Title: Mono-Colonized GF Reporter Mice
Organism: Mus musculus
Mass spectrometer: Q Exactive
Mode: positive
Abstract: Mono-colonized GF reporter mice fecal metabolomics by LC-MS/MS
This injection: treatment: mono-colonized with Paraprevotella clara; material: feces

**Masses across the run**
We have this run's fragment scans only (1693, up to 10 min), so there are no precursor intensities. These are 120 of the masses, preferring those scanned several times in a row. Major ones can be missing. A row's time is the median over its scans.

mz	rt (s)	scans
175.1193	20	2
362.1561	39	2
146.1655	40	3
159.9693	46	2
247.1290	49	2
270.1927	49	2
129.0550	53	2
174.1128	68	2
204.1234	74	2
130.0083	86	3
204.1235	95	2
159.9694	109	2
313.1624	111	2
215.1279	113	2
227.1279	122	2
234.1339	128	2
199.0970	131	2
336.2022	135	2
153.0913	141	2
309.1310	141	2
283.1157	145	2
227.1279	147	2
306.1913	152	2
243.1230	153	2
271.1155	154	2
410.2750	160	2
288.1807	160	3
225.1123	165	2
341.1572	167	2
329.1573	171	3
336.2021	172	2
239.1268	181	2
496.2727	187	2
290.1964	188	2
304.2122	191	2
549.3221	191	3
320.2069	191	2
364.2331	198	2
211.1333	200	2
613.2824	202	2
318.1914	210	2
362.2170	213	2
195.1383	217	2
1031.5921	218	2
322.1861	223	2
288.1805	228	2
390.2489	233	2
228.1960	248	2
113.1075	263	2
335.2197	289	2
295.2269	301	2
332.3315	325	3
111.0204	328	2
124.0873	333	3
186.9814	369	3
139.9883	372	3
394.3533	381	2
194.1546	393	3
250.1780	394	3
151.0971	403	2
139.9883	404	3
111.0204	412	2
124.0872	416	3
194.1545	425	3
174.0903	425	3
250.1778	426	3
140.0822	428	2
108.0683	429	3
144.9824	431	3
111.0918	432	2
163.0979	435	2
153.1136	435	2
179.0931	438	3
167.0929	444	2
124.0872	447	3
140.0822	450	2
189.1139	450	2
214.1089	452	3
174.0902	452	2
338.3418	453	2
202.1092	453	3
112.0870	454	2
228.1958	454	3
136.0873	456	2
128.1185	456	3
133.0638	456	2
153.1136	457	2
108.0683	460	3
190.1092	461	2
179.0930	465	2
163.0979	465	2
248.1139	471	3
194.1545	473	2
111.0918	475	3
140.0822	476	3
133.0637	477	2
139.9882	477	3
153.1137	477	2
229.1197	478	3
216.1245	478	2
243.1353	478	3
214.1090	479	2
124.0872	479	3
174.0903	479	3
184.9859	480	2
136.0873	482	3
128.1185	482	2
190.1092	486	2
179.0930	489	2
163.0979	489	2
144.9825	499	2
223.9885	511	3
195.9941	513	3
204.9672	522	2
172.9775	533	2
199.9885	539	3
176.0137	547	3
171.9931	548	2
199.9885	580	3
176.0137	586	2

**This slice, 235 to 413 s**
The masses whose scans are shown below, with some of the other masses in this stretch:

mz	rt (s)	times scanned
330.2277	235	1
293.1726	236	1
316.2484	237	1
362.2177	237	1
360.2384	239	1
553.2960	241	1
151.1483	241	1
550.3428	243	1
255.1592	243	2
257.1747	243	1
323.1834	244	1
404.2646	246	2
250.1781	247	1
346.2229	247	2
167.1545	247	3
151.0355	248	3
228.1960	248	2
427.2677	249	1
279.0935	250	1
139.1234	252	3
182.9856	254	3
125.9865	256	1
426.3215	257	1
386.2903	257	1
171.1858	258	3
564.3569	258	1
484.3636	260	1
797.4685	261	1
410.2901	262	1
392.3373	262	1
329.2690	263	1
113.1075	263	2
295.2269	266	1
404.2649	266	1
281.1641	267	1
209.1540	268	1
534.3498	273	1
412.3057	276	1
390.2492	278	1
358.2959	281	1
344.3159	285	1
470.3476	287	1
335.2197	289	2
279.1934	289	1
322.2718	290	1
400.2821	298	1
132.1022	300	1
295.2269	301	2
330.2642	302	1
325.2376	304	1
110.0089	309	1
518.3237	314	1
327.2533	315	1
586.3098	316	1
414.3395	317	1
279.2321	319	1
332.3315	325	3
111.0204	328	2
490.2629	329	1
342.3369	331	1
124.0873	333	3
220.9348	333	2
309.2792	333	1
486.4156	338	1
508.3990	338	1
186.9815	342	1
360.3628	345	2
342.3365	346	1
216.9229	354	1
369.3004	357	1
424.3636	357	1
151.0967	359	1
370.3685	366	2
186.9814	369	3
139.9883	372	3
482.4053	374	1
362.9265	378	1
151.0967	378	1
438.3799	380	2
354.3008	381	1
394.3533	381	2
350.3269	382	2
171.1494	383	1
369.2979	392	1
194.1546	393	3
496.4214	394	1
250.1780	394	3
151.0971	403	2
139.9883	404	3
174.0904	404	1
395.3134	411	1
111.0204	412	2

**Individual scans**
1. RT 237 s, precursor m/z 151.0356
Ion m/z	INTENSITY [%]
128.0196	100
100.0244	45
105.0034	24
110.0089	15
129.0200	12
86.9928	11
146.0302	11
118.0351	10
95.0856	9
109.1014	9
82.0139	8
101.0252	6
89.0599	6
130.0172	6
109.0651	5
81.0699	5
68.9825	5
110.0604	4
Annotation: Likely magnesium adduct ion: MgC5H7N2O2+. Confidence 0.79.

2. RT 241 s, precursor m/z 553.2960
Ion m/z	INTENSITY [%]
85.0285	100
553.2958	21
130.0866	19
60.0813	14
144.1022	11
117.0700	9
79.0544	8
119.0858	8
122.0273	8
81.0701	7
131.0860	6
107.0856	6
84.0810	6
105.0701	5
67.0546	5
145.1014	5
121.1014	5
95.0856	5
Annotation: By mass alone: 145.1014 C11H13+, 144.1022 C7H14NO2+, 131.0860 C10H11+, 130.0866 C6H12NO2+, 121.1014 C9H13+, 119.0858 C9H11+, 117.0700 C9H9+, 107.0856 C8H11+, 105.0701 C8H9+, 85.0285 C4H5O2+, 84.0810 C5H10N+, 81.0701 C6H9+, 79.0544 C6H7+, 67.0546 C5H7+, 60.0813 C3H10N+. Commonly read as 85.0285 (the acylcarnitine marker), though other structures fit. Tentative formulas, best first: C24H45N2O12+ 0.16.

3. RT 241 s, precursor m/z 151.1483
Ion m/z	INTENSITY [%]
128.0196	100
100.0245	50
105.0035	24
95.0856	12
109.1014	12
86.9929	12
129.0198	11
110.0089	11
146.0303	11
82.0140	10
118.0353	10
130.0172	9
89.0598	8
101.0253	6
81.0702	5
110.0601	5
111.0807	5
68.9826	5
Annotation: Best ion formula, uncertain: C11H19+. Some main peaks are unassigned, so the spectrum may be mixed.

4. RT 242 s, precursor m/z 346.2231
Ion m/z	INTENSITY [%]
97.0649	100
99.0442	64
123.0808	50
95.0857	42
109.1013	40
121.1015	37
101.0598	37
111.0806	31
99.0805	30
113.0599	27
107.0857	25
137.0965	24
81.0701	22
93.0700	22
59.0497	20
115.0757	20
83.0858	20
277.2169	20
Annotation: Likely formula C17H28O6 ([M+NH4]+, ion C17H32NO6+). Confidence 0.87.
Fragment ions:
137.0965 = C9H13O+
123.0808 = C8H11O+
121.1015 = C9H13+
115.0757 = C6H11O2+
113.0599 = C6H9O2+
111.0806 = C7H11O+
109.1013 = C8H13+
107.0857 = C8H11+
101.0598 = C5H9O2+
99.0805 = C6H11O+
99.0442 = C5H7O2+
97.0649 = C6H9O+
95.0857 = C7H11+
93.0700 = C7H9+
83.0858 = C6H11+
81.0701 = C6H9+
59.0497 = C3H7O+

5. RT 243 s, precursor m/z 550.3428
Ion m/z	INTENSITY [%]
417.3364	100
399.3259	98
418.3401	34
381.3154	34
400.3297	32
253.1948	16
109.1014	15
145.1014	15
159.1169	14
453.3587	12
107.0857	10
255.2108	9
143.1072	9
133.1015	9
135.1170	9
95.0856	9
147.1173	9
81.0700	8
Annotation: Ion formula C27H52NO8S+; adduct and structure open.

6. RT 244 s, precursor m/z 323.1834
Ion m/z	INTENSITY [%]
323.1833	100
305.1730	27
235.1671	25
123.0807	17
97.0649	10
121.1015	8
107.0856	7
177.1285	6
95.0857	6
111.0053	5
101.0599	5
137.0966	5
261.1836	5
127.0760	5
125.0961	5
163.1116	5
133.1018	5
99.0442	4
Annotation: Best ion formula, uncertain: C16H28NaO5+. Confidence 0.59.
Fragment ions:
323.1833 = C16H28NaO5+ (precursor)
305.1730 = C16H26NaO4+
261.1836 = C15H26NaO2+
235.1671 = C13H24NaO2+
177.1285 = C12H17O+
163.1116 = C11H15O+
137.0966 = C9H13O+
133.1018 = C10H13+
127.0760 = C7H11O2+
125.0961 = C8H13O+
123.0807 = C8H11O+
121.1015 = C9H13+
111.0053 = C3H4NaO3+
107.0856 = C8H11+
101.0599 = C5H9O2+
99.0442 = C5H7O2+
97.0649 = C6H9O+
95.0857 = C7H11+
Possible structures for C16H28O5 [M+Na]+ (probability):
Berkeleylactone F, CC1OC(=O)C=CC(O)C(O)CCCCCCCCC1O, p=0.13
something else, p=0.87

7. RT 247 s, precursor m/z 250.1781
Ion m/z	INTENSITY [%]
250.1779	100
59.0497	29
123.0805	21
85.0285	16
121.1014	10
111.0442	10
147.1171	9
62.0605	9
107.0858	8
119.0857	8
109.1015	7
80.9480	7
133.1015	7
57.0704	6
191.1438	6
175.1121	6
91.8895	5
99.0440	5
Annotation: [M+Na]+ of C13H25NO2; a weak lead is 13-aminotridec-8-enoic acid, NCCCCC=CCCCCCCC(=O)O or something close to it. Confidence 0.61. Class: Fatty Acyls. Another ion of the same compound would help confirm this.
Fragment ions:
250.1779 = C13H25NNaO2+ (precursor)
191.1438 = C13H19O+
147.1171 = C11H15+
133.1015 = C10H13+
123.0805 = C8H11O+
121.1014 = C9H13+
119.0857 = C9H11+
111.0442 = C6H7O2+
109.1015 = C8H13+
107.0858 = C8H11+
99.0440 = C5H7O2+
85.0285 = C4H5O2+
62.0605 = C2H8NO+
59.0497 = C3H7O+
57.0704 = C4H9+

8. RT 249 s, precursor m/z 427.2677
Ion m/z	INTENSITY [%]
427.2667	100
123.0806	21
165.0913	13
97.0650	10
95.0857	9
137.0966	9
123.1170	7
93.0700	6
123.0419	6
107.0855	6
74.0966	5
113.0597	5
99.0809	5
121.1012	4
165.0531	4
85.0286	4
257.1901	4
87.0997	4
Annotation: Likely formula C21H40O7 ([M+Na]+, ion C21H40NaO7+). Another ion of the same compound would help confirm this. Confidence 0.79.
Fragment ions:
427.2667 = C21H40NaO7+ (precursor)
257.1901 = C18H25O+
165.0913 = C10H13O2+
165.0531 = C7H10NaO3+
137.0966 = C9H13O+
123.1170 = C9H15+
123.0806 = C8H11O+
123.0419 = C5H8NaO2+
121.1012 = C9H13+
113.0597 = C6H9O2+
107.0855 = C8H11+
99.0809 = C6H11O+
97.0650 = C6H9O+
95.0857 = C7H11+
93.0700 = C7H9+
85.0286 = C4H5O2+

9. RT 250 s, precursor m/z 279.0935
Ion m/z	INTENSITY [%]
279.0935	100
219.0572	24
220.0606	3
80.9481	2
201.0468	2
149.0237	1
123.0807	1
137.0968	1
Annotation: Best ion formula, uncertain: C18H16OP+.

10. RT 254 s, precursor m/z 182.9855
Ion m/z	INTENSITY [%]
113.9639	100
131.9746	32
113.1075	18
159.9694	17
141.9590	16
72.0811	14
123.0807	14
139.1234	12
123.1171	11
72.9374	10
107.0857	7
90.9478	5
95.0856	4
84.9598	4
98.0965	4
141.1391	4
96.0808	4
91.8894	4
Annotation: Likely inorganic or metal-containing ion. Confidence 0.80.

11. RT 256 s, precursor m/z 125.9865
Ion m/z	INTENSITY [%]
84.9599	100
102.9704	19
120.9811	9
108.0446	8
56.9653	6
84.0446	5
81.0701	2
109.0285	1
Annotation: Likely calcium adduct ion: CaC3H4NO2+. Confidence 0.65.

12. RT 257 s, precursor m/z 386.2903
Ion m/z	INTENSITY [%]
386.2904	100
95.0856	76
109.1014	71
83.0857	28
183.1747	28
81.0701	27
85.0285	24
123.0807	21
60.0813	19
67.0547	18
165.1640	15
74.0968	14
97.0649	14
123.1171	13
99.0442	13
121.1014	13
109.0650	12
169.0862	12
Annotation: Likely formula C21H39NO5 ([M+H]+, ion C21H40NO5+). Confidence 0.87.
Fragment ions:
386.2904 = C21H40NO5+ (precursor)
183.1747 = C12H23O+
169.0862 = C9H13O3+
165.1640 = C12H21+
123.1171 = C9H15+
123.0807 = C8H11O+
121.1014 = C9H13+
109.1014 = C8H13+
109.0650 = C7H9O+
99.0442 = C5H7O2+
97.0649 = C6H9O+
95.0856 = C7H11+
85.0285 = C4H5O2+
83.0857 = C6H11+
81.0701 = C6H9+
74.0968 = C4H12N+
67.0547 = C5H7+
60.0813 = C3H10N+

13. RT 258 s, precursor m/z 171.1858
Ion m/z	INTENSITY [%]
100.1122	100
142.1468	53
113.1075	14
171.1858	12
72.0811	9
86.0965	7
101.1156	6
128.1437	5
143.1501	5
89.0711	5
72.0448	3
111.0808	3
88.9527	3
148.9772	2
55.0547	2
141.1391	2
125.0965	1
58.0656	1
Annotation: Likely formula C10H22N2 ([M+H]+, ion C10H23N2+). Confidence 0.89.
Fragment ions:
171.1858 = C10H23N2+ (precursor)
128.1437 = C8H18N+
113.1075 = C6H13N2+
100.1122 = C6H14N+
86.0965 = C5H12N+
72.0811 = C4H10N+
Possible structures for C10H22N2 [M+H]+ (probability):
N,N,N',N'-tetraethylethene-1,2-diamine, CCN(C=CN(CC)CC)CC, p=0.17
something else, p=0.83

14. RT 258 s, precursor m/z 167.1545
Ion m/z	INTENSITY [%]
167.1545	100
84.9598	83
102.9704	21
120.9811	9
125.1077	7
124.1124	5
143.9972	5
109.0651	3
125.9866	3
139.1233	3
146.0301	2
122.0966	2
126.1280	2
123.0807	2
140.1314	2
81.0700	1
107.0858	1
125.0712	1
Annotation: Best ion formula, uncertain: C10H19N2+. This spectrum alone may not be enough to confirm it. Some main peaks are unassigned, so the spectrum may be mixed.

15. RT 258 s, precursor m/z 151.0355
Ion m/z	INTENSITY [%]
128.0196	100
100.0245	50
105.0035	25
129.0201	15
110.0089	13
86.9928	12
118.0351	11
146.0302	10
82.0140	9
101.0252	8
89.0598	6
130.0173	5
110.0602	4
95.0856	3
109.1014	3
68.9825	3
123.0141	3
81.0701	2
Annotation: Likely magnesium adduct ion: MgC5H7N2O2+. Confidence 0.79.

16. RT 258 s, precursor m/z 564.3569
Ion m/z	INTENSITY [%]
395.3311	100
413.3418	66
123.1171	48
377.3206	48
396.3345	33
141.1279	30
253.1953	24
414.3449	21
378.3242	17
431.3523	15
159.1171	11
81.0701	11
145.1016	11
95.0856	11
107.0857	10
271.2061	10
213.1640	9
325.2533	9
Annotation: Likely formula C28H50O8S ([M+NH4]+, ion C28H54NO8S+).

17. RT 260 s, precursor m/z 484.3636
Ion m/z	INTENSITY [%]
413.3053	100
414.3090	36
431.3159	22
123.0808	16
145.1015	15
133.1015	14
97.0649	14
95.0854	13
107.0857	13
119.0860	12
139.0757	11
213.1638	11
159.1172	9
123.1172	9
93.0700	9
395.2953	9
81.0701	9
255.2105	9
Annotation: [M+NH4]+ of C27H46O6; probably CC(CCC(O)C(C)C(=O)O)C1CCC2C3C(O)CC4CC(O)CCC4(C)C3CC(O)C12C or a near isomer. Confidence 0.73. Class: Steroids and steroid derivatives.
Fragment ions:
431.3159 = C27H43O4+
413.3053 = C27H41O3+
395.2953 = C27H39O2+
255.2105 = C19H27+
213.1638 = C16H21+
159.1172 = C12H15+
145.1015 = C11H13+
139.0757 = C8H11O2+
133.1015 = C10H13+
123.1172 = C9H15+
123.0808 = C8H11O+
119.0860 = C9H11+
107.0857 = C8H11+
97.0649 = C6H9O+
95.0854 = C7H11+
93.0700 = C7H9+
81.0701 = C6H9+
Possible structures for C27H46O6 [M+NH4]+ (probability):
CC(CC(O)CC(C)C1CCC2C3C(O)CC4CC(O)CCC4(C)C3CC(O)C12C)C(=O)O, p=0.08
CC(CCC(O)C(C)C(=O)O)C1CCC2C3C(O)CC4CC(O)CCC4(C)C3CC(O)C12C, p=0.08
CCC1C(O)C2C(CC(O)C3(C)C(C(C)CC(CO)C(=O)O)CCC23)C2(C)CCC(O)CC12, p=0.04
something else, p=0.80

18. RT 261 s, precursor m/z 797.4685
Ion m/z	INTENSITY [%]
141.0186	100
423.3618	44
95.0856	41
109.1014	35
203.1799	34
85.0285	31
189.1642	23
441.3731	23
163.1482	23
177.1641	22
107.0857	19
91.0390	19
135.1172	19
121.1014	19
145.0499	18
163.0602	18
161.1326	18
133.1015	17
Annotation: [M+H]+ of C42H68O14; a weak lead is Soyasaponin III, CC1(C)CC(O)C2(C)CCC3(C)C(=CCC4C5(C)CCC(OC6OC(C(=O)O)C(O)C(O)C6OC6OC(CO)C(O)C(O)C6O)C(C)(CO)C5CCC43C)C2C1 or something close to it. Confidence 0.52.
Fragment ions:
441.3731 = C30H49O2+
423.3618 = C30H47O+
203.1799 = C15H23+
189.1642 = C14H21+
177.1641 = C13H21+
163.1482 = C12H19+
163.0602 = C6H11O5+
161.1326 = C12H17+
145.0499 = C6H9O4+
141.0186 = C6H5O4+
135.1172 = C10H15+
133.1015 = C10H13+
121.1014 = C9H13+
109.1014 = C8H13+
107.0857 = C8H11+
95.0856 = C7H11+
91.0390 = C3H7O3+
85.0285 = C4H5O2+
Possible structures for C42H68O14 [M+H]+ (probability):
Soyasaponin III, CC1(C)CC(O)C2(C)CCC3(C)C(=CCC4C5(C)CCC(OC6OC(C(=O)O)C(O)C(O)C6OC6OC(CO)C(O)C(O)C6O)C(C)(CO)C5CCC43C)C2C1, p=0.29
something else, p=0.71

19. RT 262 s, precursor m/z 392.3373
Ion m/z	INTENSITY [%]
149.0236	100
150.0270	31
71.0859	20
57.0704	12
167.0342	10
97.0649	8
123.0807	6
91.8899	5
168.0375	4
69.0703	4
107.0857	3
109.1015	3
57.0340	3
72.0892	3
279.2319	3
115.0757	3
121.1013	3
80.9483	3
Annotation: By mass alone: 123.0807 C8H11O+, 97.0649 C6H9O+, 71.0859 C5H11+, 57.0704 C4H9+.

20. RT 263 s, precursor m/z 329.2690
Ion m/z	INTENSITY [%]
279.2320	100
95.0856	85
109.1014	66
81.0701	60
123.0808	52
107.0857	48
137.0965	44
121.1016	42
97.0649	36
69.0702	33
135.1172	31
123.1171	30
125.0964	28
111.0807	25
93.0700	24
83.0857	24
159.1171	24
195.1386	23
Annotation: Likely formula C19H36O4 ([M+H]+, ion C19H37O4+). Confidence 0.82.
Fragment ions:
279.2320 = C18H31O2+
159.1171 = C12H15+
137.0965 = C9H13O+
135.1172 = C10H15+
125.0964 = C8H13O+
123.1171 = C9H15+
123.0808 = C8H11O+
121.1016 = C9H13+
111.0807 = C7H11O+
109.1014 = C8H13+
107.0857 = C8H11+
97.0649 = C6H9O+
95.0856 = C7H11+
93.0700 = C7H9+
83.0857 = C6H11+
81.0701 = C6H9+
69.0702 = C5H9+

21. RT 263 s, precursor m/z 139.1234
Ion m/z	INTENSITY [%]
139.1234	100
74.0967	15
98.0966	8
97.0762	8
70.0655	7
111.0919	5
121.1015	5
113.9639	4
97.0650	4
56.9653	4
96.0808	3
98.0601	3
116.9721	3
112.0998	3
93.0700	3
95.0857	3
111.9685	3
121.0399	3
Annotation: Best ion formula, uncertain: C8H15N2+. This spectrum alone may not be enough to confirm it. Confidence 0.73.
Fragment ions:
139.1234 = C8H15N2+ (precursor)
111.0919 = C6H11N2+
98.0966 = C6H12N+
97.0762 = C5H9N2+
96.0808 = C6H10N+
95.0857 = C7H11+
93.0700 = C7H9+
74.0967 = C4H12N+
70.0655 = C4H8N+

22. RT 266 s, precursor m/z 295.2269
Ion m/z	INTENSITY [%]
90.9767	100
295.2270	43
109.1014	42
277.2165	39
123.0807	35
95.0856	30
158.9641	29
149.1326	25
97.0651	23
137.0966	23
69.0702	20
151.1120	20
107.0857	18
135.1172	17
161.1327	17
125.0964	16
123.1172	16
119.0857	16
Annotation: Likely formula C18H30O3 ([M+H]+, ion C18H31O3+). Confidence 0.81.
Fragment ions:
295.2270 = C18H31O3+ (precursor)
277.2165 = C18H29O2+
161.1327 = C12H17+
151.1120 = C10H15O+
149.1326 = C11H17+
137.0966 = C9H13O+
135.1172 = C10H15+
125.0964 = C8H13O+
123.1172 = C9H15+
123.0807 = C8H11O+
119.0857 = C9H11+
109.1014 = C8H13+
107.0857 = C8H11+
97.0651 = C6H9O+
95.0856 = C7H11+
69.0702 = C5H9+

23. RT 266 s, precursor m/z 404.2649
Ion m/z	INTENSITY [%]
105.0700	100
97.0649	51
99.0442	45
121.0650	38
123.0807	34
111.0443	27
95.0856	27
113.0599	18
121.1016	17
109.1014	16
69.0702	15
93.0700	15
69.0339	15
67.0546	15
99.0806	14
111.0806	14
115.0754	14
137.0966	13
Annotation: Likely formula C20H34O7 ([M+NH4]+, ion C20H38NO7+). Confidence 0.81.
Fragment ions:
137.0966 = C9H13O+
123.0807 = C8H11O+
121.1016 = C9H13+
121.0650 = C8H9O+
115.0754 = C6H11O2+
113.0599 = C6H9O2+
111.0806 = C7H11O+
111.0443 = C6H7O2+
109.1014 = C8H13+
105.0700 = C8H9+
99.0806 = C6H11O+
99.0442 = C5H7O2+
97.0649 = C6H9O+
95.0856 = C7H11+
93.0700 = C7H9+
69.0702 = C5H9+
69.0339 = C4H5O+
67.0546 = C5H7+

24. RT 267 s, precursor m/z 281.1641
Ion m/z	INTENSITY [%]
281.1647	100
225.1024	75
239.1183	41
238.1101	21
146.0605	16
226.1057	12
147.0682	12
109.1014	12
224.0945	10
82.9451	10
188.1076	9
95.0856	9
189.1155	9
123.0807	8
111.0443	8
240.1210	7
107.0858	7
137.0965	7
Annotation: Best ion formula, uncertain: C18H21N2O+. Confidence 0.73.
Fragment ions:
281.1647 = C18H21N2O+ (precursor)
239.1183 = C15H15N2O+
238.1101 = C15H14N2O+•
225.1024 = C14H13N2O+
224.0945 = C14H12N2O+•
189.1155 = C12H15NO+•
188.1076 = C12H14NO+
147.0682 = C9H9NO+•
146.0605 = C9H8NO+
137.0965 = C9H13O+
123.0807 = C8H11O+
109.1014 = C8H13+
107.0858 = C8H11+
95.0856 = C7H11+

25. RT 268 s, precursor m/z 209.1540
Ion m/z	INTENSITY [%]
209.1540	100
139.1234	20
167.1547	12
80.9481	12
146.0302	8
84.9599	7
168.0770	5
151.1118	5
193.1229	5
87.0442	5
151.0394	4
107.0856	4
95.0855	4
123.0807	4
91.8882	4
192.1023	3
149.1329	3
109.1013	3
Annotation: Ion formula C13H21O2+; adduct and structure open. This scan alone may not settle the call.

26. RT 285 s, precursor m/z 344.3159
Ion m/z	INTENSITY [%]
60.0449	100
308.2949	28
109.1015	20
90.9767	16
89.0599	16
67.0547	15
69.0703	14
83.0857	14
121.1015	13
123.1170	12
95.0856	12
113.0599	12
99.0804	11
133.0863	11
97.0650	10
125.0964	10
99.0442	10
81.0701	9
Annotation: Best ion formula, uncertain: C20H42NO3+. Confidence 0.79.
Fragment ions:
308.2949 = C20H38NO+
125.0964 = C8H13O+
123.1170 = C9H15+
121.1015 = C9H13+
113.0599 = C6H9O2+
109.1015 = C8H13+
99.0804 = C6H11O+
99.0442 = C5H7O2+
97.0650 = C6H9O+
95.0856 = C7H11+
83.0857 = C6H11+
81.0701 = C6H9+
69.0703 = C5H9+
67.0547 = C5H7+
60.0449 = C2H6NO+

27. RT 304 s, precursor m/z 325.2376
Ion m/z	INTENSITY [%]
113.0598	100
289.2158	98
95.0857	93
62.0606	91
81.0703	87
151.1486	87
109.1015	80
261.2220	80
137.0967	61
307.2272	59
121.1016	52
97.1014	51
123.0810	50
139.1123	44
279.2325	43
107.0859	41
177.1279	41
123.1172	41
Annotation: Likely formula C19H32O4 ([M+H]+, ion C19H33O4+). Confidence 0.84.
Fragment ions:
307.2272 = C19H31O3+
289.2158 = C19H29O2+
279.2325 = C18H31O2+
261.2220 = C18H29O+
177.1279 = C12H17O+
151.1486 = C11H19+
139.1123 = C9H15O+
137.0967 = C9H13O+
123.1172 = C9H15+
123.0810 = C8H11O+
121.1016 = C9H13+
113.0598 = C6H9O2+
109.1015 = C8H13+
107.0859 = C8H11+
97.1014 = C7H13+
95.0857 = C7H11+
81.0703 = C6H9+

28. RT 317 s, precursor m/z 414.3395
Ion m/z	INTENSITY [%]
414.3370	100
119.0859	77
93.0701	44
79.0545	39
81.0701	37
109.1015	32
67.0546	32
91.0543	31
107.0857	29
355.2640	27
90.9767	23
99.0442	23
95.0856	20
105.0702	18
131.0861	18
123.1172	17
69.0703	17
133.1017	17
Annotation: By mass alone: 133.1017 C10H13+, 131.0861 C10H11+, 123.1172 C9H15+, 119.0859 C9H11+, 109.1015 C8H13+, 107.0857 C8H11+, 105.0702 C8H9+, 99.0442 C5H7O2+, 95.0856 C7H11+, 93.0701 C7H9+, 91.0543 C7H7+, 81.0701 C6H9+, 79.0545 C6H7+, 69.0703 C5H9+, 67.0546 C5H7+. Commonly read as 91.0543 (benzyl or tropylium), though other structures fit.

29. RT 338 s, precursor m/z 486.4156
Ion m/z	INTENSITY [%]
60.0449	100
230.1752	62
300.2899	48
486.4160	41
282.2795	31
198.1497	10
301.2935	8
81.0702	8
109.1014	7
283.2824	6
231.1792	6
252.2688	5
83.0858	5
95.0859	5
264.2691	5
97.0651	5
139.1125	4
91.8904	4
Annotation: Best ion formula, uncertain: C28H56NO5+. Confidence 0.76.
Fragment ions:
486.4160 = C28H56NO5+ (precursor)
300.2899 = C18H38NO2+
282.2795 = C18H36NO+
264.2691 = C18H34N+
252.2688 = C17H34N+
230.1752 = C12H24NO3+
198.1497 = C11H20NO2+
139.1125 = C9H15O+
109.1014 = C8H13+
97.0651 = C6H9O+
95.0859 = C7H11+
83.0858 = C6H11+
81.0702 = C6H9+
60.0449 = C2H6NO+

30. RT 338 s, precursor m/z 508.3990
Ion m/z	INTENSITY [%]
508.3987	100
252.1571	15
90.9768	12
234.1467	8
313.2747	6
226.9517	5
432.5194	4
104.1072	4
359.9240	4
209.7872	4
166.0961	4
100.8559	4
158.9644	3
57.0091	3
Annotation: Best ion formula, uncertain: C28H55NNaO5+. Another ion of the same compound would help confirm this.

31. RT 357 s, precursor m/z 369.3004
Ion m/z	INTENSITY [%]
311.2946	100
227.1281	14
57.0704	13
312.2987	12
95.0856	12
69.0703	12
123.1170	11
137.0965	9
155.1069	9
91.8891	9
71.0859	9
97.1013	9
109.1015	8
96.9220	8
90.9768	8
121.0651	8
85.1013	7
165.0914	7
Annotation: Likely formula C22H40O4 ([M+H]+, ion C22H41O4+). Confidence 0.84.
Fragment ions:
311.2946 = C20H39O2+
227.1281 = C12H19O4+
165.0914 = C10H13O2+
155.1069 = C9H15O2+
137.0965 = C9H13O+
123.1170 = C9H15+
121.0651 = C8H9O+
109.1015 = C8H13+
97.1013 = C7H13+
95.0856 = C7H11+
85.1013 = C6H13+
71.0859 = C5H11+
69.0703 = C5H9+
57.0704 = C4H9+
Possible structures for C22H40O4 [M+H]+ (probability):
3-hexadecylidene-4-hydroxy-5-methoxy-5-methyloxolan-2-one, CCCCCCCCCCCCCCCC=C1C(=O)OC(C)(OC)C1O, p=0.06
something else, p=0.94

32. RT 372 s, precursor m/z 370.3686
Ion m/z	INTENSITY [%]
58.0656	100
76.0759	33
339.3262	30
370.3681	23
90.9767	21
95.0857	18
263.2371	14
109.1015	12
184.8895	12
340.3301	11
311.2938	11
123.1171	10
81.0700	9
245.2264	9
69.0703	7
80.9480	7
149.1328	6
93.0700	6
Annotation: Losses from the precursor: CH5N to 339.3262. By mass alone: 149.1328 C11H17+, 123.1171 C9H15+, 109.1015 C8H13+, 95.0857 C7H11+, 93.0700 C7H9+, 81.0700 C6H9+, 76.0759 C3H10NO+, 69.0703 C5H9+, 58.0656 C3H8N+. Tentative formulas, best first: C23H48NO2+ 0.40. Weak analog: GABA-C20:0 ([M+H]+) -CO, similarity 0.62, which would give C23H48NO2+.

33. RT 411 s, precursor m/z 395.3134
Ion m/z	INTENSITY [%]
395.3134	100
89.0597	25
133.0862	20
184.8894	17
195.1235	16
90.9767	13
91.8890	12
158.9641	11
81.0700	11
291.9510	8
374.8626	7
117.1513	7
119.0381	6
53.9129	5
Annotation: Best ion formula, uncertain: C22H44NaO4+.

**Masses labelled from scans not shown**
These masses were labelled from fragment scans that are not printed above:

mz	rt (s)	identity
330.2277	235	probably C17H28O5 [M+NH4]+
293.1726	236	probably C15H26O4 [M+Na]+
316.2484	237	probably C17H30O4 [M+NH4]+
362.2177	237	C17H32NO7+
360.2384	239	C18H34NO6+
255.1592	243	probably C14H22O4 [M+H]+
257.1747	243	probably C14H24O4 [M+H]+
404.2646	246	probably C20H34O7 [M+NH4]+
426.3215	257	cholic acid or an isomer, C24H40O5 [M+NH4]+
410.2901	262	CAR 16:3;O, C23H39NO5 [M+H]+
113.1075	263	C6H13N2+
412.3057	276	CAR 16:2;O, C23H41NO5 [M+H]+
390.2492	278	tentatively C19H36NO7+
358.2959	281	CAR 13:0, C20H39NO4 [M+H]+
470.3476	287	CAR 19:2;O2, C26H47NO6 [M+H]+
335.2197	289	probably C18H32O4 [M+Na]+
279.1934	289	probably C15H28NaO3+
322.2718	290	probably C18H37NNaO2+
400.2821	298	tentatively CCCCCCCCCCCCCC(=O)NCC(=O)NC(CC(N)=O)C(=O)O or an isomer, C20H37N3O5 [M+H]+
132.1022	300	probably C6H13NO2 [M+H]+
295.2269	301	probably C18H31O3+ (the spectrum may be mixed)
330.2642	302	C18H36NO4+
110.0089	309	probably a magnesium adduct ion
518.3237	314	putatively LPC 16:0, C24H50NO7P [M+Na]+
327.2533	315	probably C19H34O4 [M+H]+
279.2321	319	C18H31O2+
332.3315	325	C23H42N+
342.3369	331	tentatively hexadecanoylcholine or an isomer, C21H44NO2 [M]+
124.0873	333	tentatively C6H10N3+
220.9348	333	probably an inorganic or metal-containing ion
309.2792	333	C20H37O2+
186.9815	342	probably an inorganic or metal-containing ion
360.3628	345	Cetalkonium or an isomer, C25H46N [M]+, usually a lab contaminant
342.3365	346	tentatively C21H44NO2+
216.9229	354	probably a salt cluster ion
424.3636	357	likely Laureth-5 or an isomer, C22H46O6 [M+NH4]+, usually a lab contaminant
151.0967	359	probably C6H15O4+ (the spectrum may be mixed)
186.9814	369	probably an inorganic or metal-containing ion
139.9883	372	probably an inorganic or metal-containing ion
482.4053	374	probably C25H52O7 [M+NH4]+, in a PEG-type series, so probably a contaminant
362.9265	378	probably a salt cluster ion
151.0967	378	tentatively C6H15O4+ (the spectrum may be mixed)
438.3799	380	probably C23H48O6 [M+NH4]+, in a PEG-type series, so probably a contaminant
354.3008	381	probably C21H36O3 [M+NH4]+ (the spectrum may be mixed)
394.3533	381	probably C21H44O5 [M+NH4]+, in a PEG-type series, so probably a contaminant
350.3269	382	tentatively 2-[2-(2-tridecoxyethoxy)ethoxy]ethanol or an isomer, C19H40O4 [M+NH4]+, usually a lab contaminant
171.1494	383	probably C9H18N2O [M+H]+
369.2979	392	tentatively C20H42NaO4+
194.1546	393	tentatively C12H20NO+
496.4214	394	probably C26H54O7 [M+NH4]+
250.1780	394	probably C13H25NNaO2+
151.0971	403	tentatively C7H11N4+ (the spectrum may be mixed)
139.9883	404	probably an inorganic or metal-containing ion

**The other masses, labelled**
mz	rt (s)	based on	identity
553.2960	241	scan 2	not assigned
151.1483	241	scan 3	tentatively C11H19+ (the spectrum may be mixed)
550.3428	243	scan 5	probably C27H52NO8S+
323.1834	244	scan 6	tentatively C16H28NaO5+
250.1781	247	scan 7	tentatively 13-aminotridec-8-enoic acid or an isomer, C13H25NO2 [M+Na]+
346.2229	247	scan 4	probably C17H28O6 [M+NH4]+
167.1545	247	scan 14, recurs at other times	tentatively C10H19N2+ (the spectrum may be mixed) (perhaps background, or a peak's tail)
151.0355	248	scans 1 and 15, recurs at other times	probably a magnesium adduct ion (perhaps background, or a peak's tail)
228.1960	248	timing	probably [M+H]+ of the molecule that gives 250.1781 (tentatively 13-aminotridec-8-enoic acid or an isomer)
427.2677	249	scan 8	probably C21H40O7 [M+Na]+
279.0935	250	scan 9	tentatively C18H16OP+
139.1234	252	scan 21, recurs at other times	tentatively C8H15N2+ (perhaps background, or a peak's tail)
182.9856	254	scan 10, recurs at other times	probably an inorganic or metal-containing ion (perhaps background, or a peak's tail)
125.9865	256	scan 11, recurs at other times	probably a calcium adduct ion (perhaps background, or a peak's tail)
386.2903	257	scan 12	probably C21H39NO5 [M+H]+
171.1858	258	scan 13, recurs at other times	probably C10H22N2 [M+H]+ (perhaps background, or a peak's tail)
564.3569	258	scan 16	probably C28H50O8S [M+NH4]+
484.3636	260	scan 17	likely CC(CCC(O)C(C)C(=O)O)C1CCC2C3C(O)CC4CC(O)CCC4(C)C3CC(O)C12C or an isomer, C27H46O6 [M+NH4]+
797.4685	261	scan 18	tentatively Soyasaponin III or an isomer, C42H68O14 [M+H]+
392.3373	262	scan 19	not assigned
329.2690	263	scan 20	probably C19H36O4 [M+H]+
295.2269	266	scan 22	probably C18H30O3 [M+H]+
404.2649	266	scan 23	probably C20H34O7 [M+NH4]+
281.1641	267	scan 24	tentatively C18H21N2O+
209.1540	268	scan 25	probably C13H21O2+
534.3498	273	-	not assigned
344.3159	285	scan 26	tentatively C20H42NO3+
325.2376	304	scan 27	probably C19H32O4 [M+H]+
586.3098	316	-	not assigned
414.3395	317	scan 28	not assigned
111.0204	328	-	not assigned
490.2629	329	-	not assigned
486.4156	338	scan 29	tentatively C28H56NO5+
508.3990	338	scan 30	tentatively C28H55NNaO5+
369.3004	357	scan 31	probably C22H40O4 [M+H]+
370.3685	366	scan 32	not assigned
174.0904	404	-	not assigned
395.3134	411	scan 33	tentatively C22H44NaO4+
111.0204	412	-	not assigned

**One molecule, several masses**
- At 247 s, 2 masses probably come from one molecule, tentatively 13-aminotridec-8-enoic acid or an isomer (C13H25NO2): 250.1781 [M+Na]+ and 228.1960 [M+H]+.